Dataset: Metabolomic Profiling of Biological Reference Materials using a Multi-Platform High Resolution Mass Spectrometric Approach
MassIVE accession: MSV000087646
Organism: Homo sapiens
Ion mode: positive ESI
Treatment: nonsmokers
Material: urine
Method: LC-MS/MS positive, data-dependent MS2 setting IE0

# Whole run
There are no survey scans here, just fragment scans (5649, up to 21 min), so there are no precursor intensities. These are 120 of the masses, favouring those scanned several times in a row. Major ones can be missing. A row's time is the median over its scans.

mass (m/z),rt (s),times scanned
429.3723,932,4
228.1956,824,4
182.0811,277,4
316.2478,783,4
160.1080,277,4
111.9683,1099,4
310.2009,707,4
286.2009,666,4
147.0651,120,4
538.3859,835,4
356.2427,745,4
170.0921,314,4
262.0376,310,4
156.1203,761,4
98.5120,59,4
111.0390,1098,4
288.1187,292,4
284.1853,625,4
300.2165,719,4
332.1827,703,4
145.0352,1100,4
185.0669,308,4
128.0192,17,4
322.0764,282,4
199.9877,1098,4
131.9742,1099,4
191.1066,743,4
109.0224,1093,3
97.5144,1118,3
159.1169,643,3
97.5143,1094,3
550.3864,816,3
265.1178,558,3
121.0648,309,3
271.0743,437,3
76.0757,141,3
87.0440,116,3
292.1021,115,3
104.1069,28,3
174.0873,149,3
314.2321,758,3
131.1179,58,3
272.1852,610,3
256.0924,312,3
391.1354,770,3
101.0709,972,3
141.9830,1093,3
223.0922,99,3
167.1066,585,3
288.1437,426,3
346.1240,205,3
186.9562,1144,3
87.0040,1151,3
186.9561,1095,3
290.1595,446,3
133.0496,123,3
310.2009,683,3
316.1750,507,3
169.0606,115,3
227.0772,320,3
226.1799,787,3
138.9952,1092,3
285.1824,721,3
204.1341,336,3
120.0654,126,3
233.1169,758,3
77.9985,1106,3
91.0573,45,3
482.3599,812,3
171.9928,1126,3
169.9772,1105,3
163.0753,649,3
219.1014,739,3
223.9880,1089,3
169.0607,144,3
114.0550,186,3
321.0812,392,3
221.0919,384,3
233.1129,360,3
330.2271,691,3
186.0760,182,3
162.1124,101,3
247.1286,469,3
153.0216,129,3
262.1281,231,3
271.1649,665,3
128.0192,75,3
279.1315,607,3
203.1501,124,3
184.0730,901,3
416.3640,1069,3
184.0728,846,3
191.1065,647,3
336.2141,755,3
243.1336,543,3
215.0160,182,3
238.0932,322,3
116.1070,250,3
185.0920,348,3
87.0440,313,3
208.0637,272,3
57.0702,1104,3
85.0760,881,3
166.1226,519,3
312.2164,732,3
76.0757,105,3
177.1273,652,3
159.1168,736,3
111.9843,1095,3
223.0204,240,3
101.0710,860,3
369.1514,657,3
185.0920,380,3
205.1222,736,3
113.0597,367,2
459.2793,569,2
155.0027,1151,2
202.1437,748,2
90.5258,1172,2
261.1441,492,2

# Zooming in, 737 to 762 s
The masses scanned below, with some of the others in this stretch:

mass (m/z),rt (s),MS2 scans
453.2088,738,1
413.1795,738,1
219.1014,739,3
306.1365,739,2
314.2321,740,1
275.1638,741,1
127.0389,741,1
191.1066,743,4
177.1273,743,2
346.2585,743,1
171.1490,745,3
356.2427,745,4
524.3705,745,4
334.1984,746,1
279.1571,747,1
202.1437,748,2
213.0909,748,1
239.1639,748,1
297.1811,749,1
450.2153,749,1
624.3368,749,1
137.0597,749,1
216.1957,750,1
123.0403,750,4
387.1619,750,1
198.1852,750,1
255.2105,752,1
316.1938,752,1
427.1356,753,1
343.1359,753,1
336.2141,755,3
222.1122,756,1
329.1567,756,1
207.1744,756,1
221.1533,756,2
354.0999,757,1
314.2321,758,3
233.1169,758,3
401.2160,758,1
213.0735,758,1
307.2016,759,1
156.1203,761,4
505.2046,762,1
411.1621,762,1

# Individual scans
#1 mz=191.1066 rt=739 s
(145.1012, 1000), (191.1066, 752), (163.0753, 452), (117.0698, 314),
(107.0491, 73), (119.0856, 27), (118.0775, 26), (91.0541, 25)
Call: The ion is C12H15O2+. May be an in-source fragment.
Fragment ions: 191.1066 = precursor | 163.0753 = C10H11O2+ | 145.1012 = C11H13+ | 117.0698 = C9H9+ | 107.0491 = C7H7O+

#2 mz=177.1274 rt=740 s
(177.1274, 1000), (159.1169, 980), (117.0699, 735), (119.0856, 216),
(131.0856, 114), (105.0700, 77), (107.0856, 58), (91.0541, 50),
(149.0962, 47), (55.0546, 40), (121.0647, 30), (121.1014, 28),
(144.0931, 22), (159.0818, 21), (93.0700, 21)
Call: The ion is C12H17O+.
Fragment ions: 177.1274 = precursor | 159.1169 = C12H15+ | 149.0962 = C10H13O+ | 131.0856 = C10H11+ | 119.0856 = C9H11+ | 117.0699 = C9H9+ | 107.0856 = C8H11+ | 105.0700 = C8H9+ | 91.0541 = C7H7+ | 55.0546 = C4H7+

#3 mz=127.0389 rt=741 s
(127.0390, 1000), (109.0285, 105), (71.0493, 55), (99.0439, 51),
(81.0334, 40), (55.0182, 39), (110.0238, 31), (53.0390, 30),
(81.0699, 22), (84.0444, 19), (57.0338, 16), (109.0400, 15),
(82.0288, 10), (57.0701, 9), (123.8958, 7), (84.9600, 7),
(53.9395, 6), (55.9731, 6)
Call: The ion is C6H7O3+.
Fragment ions: 127.0390 = precursor | 109.0285 = C6H5O2+ | 99.0439 = C5H7O2+ | 81.0334 = C5H5O+ | 71.0493 = C4H7O+ | 57.0338 = C3H5O+ | 55.0182 = C3H3O+ | 53.0390 = C4H5+

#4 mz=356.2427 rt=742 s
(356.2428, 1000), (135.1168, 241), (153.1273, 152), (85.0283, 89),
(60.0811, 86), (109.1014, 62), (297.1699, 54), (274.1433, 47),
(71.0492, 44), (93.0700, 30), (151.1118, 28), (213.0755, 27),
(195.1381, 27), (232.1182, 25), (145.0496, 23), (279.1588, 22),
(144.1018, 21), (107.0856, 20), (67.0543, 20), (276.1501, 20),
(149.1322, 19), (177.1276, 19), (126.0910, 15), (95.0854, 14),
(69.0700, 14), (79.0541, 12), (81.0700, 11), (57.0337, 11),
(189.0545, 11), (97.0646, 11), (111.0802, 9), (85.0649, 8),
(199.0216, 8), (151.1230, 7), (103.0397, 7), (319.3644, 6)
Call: Ion C19H34NO5+, likely [M+H]+ of C19H33NO5; structure open.
Fragment ions: 356.2428 = precursor | 297.1699 = C16H25O5+ | 279.1588 = C16H23O4+ | 232.1182 = C10H18NO5+ | 213.0755 = C10H13O5+ | 195.1381 = C12H19O2+ | 189.0545 = C11H9O3+ | 177.1276 = C12H17O+ | 153.1273 = C10H17O+ | 151.1118 = C10H15O+ | 149.1322 = C11H17+ | 145.0496 = C6H9O4+ | 144.1018 = C7H14NO2+ | 135.1168 = C10H15+ | 126.0910 = C7H12NO+ | 109.1014 = C8H13+ | 107.0856 = C8H11+ | 97.0646 = C6H9O+ | 95.0854 = C7H11+ | 93.0700 = C7H9+ | 85.0283 = C4H5O2+ | 81.0700 = C6H9+ | 79.0541 = C6H7+ | 71.0492 = C4H7O+ | 69.0700 = C5H9+ | 67.0543 = C5H7+ | 60.0811 = C3H10N+ | 57.0337 = C3H5O+

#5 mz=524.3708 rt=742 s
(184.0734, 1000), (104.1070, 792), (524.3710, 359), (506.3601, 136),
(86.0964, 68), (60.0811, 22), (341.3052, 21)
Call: Fragments are those of a lysophosphatidylcholine. Mass fits LPC 18:0, C26H54NO7P, as [M+H]+.
Fragment ions: 524.3710 = precursor | 506.3601 = C26H53NO6P+ | 184.0734 = C5H15NO4P+ | 104.1070 = C5H14NO+ | 86.0964 = C5H12N+

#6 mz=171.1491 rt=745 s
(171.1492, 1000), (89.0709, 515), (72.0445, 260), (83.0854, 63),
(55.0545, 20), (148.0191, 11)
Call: Ion C9H19N2O+, likely [M+H]+ of C9H18N2O; structure open.
Possible structures for C9H18N2O [M+H]+ (probability): 3-Cyclohexyl-1,1-dimethylurea, CN(C)C(=O)NC1CCCCC1 28% | none of these 72%
Fragment ions: 171.1492 = precursor | 89.0709 = C3H9N2O+ | 83.0854 = C6H11+ | 72.0445 = C3H6NO+

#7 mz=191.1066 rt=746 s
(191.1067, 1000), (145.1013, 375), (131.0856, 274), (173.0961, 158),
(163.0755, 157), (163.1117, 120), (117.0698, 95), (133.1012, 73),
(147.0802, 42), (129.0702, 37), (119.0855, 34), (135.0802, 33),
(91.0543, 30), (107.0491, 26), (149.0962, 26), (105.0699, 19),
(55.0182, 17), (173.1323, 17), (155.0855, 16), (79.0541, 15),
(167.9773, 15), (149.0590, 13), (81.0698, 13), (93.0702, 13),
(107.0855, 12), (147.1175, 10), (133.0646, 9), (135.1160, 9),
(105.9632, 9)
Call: The ion is C12H15O2+. May be an in-source fragment.
Fragment ions: 191.1067 = precursor | 173.0961 = C12H13O+ | 163.1117 = C11H15O+ | 163.0755 = C10H11O2+ | 155.0855 = C12H11+ | 149.0962 = C10H13O+ | 147.0802 = C10H11O+ | 145.1013 = C11H13+ | 135.0802 = C9H11O+ | 133.1012 = C10H13+ | 131.0856 = C10H11+ | 129.0702 = C10H9+ | 119.0855 = C9H11+ | 117.0698 = C9H9+ | 107.0491 = C7H7O+ | 105.0699 = C8H9+ | 91.0543 = C7H7+ | 79.0541 = C6H7+ | 55.0182 = C3H3O+

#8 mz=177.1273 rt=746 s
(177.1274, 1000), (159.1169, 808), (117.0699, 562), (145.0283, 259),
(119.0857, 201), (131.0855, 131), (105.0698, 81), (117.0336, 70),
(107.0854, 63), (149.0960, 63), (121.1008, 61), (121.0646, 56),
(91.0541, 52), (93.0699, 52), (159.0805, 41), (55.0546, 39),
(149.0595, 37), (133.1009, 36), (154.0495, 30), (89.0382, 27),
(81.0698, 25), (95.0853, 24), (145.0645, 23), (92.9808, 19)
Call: The ion is C12H17O+.
Fragment ions: 177.1274 = precursor | 159.1169 = C12H15+ | 149.0960 = C10H13O+ | 133.1009 = C10H13+ | 131.0855 = C10H11+ | 121.1008 = C9H13+ | 121.0646 = C8H9O+ | 119.0857 = C9H11+ | 117.0699 = C9H9+ | 107.0854 = C8H11+ | 105.0698 = C8H9+ | 93.0699 = C7H9+ | 91.0541 = C7H7+ | 55.0546 = C4H7+

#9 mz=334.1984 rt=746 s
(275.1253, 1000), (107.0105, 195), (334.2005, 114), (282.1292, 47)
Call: Tentative composition C17H29NNaO4+.
Fragment ions: 334.2005 = precursor | 275.1253 = C14H20NaO4+ | 107.0105 = C4H4NaO2+

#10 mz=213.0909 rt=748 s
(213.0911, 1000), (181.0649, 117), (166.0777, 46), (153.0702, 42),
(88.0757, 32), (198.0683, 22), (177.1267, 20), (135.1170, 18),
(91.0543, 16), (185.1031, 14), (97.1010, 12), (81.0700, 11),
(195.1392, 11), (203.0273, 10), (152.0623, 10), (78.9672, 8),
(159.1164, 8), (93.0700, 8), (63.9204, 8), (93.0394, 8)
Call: The ion is C14H13O2+. This scan alone may not settle the call.
Fragment ions: 213.0911 = precursor | 198.0683 = C13H10O2+• | 181.0649 = C13H9O+ | 166.0777 = C13H10+• | 153.0702 = C12H9+ | 93.0700 = C7H9+ | 91.0543 = C7H7+ | 81.0700 = C6H9+

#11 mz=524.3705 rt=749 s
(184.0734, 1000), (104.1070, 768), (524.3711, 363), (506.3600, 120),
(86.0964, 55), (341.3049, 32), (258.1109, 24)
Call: Level 3: LPC 18:0 | C26H54NO7P | [M+H]+.
Fragment ions: 524.3711 = precursor | 506.3600 = C26H53NO6P+ | 184.0734 = C5H15NO4P+ | 104.1070 = C5H14NO+ | 86.0964 = C5H12N+

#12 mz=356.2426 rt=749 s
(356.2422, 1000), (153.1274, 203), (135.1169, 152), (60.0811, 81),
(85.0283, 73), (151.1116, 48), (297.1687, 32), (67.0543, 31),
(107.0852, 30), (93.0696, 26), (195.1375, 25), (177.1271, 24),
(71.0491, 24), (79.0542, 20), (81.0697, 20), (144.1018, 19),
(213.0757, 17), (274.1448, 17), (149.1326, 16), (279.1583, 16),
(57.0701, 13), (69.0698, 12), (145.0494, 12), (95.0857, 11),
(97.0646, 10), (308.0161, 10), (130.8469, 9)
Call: Ion C19H34NO5+, likely [M+H]+ of C19H33NO5; structure open.
Fragment ions: 356.2422 = precursor | 297.1687 = C16H25O5+ | 279.1583 = C16H23O4+ | 213.0757 = C10H13O5+ | 195.1375 = C12H19O2+ | 177.1271 = C12H17O+ | 153.1274 = C10H17O+ | 151.1116 = C10H15O+ | 149.1326 = C11H17+ | 145.0494 = C6H9O4+ | 144.1018 = C7H14NO2+ | 135.1169 = C10H15+ | 107.0852 = C8H11+ | 97.0646 = C6H9O+ | 95.0857 = C7H11+ | 93.0696 = C7H9+ | 85.0283 = C4H5O2+ | 81.0697 = C6H9+ | 79.0542 = C6H7+ | 71.0491 = C4H7O+ | 69.0698 = C5H9+ | 67.0543 = C5H7+ | 60.0811 = C3H10N+ | 57.0701 = C4H9+

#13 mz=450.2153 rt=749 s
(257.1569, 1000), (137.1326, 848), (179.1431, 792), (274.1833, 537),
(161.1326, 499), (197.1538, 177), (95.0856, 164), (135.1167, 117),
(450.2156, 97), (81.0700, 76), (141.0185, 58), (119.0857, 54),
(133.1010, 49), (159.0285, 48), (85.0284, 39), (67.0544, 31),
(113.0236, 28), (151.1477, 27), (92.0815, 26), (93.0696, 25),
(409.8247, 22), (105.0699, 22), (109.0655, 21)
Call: Mass differences fit C6H8O6 to 274.1833. Low-mass fragments fit 161.1326 C12H17+, 141.0185 C6H5O4+, 137.1326 C10H17+, 135.1167 C10H15+, 119.0857 C9H11+, 95.0856 C7H11+, 81.0700 C6H9+. Tentative formulas, best first: C20H36NO8S+, score 0.49. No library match.

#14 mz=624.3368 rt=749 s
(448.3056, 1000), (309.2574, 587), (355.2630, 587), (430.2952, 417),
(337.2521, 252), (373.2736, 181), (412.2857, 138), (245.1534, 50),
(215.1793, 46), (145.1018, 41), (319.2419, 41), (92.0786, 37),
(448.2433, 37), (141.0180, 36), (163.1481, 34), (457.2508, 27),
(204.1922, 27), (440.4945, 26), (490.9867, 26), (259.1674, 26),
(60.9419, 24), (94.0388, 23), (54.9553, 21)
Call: Ion C32H50NO11+, likely [M+H]+ of C32H49NO11; structure open.
Fragment ions: 448.3056 = C26H42NO5+ | 430.2952 = C26H40NO4+ | 412.2857 = C26H38NO3+ | 373.2736 = C24H37O3+ | 355.2630 = C24H35O2+ | 337.2521 = C24H33O+ | 319.2419 = C24H31+ | 309.2574 = C23H33+ | 245.1534 = C16H21O2+ | 215.1793 = C16H23+ | 145.1018 = C11H13+

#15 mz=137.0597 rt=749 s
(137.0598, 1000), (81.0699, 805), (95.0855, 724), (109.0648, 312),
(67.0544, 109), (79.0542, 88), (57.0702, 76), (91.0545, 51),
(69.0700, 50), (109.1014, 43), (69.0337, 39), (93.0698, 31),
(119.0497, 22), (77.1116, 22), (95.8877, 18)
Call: The ion is C8H9O2+.
Fragment ions: 137.0598 = precursor | 109.0648 = C7H9O+ | 91.0545 = C7H7+ | 81.0699 = C6H9+ | 79.0542 = C6H7+ | 69.0337 = C4H5O+ | 67.0544 = C5H7+

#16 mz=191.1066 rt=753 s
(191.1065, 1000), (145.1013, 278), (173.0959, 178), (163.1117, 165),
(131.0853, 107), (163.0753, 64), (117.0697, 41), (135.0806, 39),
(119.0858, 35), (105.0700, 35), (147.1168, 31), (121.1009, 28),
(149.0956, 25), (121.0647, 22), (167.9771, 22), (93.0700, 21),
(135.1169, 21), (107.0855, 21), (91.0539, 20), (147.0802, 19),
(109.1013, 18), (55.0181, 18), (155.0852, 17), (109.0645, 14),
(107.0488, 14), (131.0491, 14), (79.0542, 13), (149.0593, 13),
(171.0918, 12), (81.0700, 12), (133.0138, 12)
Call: The ion is C12H15O2+.
Possible structures (probability): CCC=Cc1oc(O)c2c1CCC=C2 as [M+H]+ 9% | O=C1CC2CCC(=O)C2CC=CCCO1 as [M+H-H2O]+ 5% | O=C(O)CCCCCCC1=CC=CC1=O as [M+H-H2O]+ (in silico) 4% | none of these 82%
Fragment ions: 191.1065 = precursor | 173.0959 = C12H13O+ | 163.1117 = C11H15O+ | 163.0753 = C10H11O2+ | 155.0852 = C12H11+ | 149.0956 = C10H13O+ | 149.0593 = C9H9O2+ | 147.1168 = C11H15+ | 147.0802 = C10H11O+ | 145.1013 = C11H13+ | 135.1169 = C10H15+ | 135.0806 = C9H11O+ | 131.0853 = C10H11+ | 131.0491 = C9H7O+ | 121.1009 = C9H13+ | 121.0647 = C8H9O+ | 119.0858 = C9H11+ | 117.0697 = C9H9+ | 109.1013 = C8H13+ | 109.0645 = C7H9O+ | 107.0855 = C8H11+ | 107.0488 = C7H7O+ | 105.0700 = C8H9+ | 93.0700 = C7H9+ | 91.0539 = C7H7+ | 81.0700 = C6H9+ | 79.0542 = C6H7+ | 55.0181 = C3H3O+

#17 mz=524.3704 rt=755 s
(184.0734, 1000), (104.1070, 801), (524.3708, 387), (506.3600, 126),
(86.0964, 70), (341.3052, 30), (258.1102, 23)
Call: Fragments are those of a lysophosphatidylcholine. Mass fits LPC 18:0, C26H54NO7P, as [M+H]+. Branching and the place of the chain on the backbone are not determined.
Fragment ions: 524.3708 = precursor | 506.3600 = C26H53NO6P+ | 184.0734 = C5H15NO4P+ | 104.1070 = C5H14NO+ | 86.0964 = C5H12N+

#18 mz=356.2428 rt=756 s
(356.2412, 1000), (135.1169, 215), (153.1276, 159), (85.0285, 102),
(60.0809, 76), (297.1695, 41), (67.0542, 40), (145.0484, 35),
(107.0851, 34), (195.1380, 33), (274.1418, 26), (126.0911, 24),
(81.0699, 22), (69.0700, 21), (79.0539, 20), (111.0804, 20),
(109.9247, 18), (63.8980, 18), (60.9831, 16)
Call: acylcarnitine; CAR 12:2;O; C19H33NO5; [M+H]+.
Fragment ions: 356.2412 = precursor | 297.1695 = C16H25O5+ | 195.1380 = C12H19O2+ | 153.1276 = C10H17O+ | 135.1169 = C10H15+ | 126.0911 = C7H12NO+ | 111.0804 = C7H11O+ | 107.0851 = C8H11+ | 85.0285 = C4H5O2+ | 81.0699 = C6H9+ | 79.0539 = C6H7+ | 69.0700 = C5H9+ | 67.0542 = C5H7+ | 60.0809 = C3H10N+

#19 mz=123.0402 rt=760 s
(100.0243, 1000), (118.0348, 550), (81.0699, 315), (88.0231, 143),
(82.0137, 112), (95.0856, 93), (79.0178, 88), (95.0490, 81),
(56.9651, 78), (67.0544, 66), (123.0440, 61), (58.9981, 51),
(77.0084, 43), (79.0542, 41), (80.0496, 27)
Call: Probably not a sample metabolite as such: magnesium adduct ion, MgC4H7N2O+.

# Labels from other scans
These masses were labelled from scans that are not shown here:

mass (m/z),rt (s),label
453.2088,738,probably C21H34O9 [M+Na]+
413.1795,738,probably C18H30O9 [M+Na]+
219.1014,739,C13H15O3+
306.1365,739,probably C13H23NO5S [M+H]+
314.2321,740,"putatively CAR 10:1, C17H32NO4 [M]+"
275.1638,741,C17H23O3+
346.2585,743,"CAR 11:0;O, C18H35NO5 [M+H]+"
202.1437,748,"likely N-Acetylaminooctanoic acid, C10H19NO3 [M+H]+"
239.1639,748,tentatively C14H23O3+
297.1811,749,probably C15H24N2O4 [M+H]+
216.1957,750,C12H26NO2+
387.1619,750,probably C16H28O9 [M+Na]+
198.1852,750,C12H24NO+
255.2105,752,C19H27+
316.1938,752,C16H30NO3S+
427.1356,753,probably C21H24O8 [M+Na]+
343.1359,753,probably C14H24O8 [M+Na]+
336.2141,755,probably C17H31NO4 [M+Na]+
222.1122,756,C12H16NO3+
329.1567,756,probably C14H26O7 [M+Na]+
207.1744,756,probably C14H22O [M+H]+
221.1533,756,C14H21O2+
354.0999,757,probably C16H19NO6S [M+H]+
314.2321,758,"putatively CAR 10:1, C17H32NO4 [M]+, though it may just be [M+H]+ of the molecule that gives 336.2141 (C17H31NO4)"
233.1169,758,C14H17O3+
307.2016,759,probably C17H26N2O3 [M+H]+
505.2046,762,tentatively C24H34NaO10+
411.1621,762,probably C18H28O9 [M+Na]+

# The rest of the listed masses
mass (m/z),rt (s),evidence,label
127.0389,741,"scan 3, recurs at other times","C6H7O3+ (perhaps background, or a peak's tail)"
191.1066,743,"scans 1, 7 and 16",C12H15O2+
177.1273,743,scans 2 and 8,C12H17O+
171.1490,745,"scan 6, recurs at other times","probably C9H18N2O [M+H]+ (perhaps background, or a peak's tail)"
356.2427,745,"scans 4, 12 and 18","CAR 12:2;O, C19H33NO5 [M+H]+"
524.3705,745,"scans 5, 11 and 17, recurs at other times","LPC 18:0, C26H54NO7P [M+H]+ (perhaps background, or a peak's tail)"
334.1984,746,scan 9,tentatively C17H29NNaO4+
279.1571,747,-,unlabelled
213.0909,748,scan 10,probably C14H13O2+
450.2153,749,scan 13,unlabelled
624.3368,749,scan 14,probably C32H49NO11 [M+H]+
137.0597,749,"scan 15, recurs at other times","C8H9O2+ (perhaps background, or a peak's tail)"
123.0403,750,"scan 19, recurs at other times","probably a magnesium adduct ion (perhaps background, or a peak's tail)"
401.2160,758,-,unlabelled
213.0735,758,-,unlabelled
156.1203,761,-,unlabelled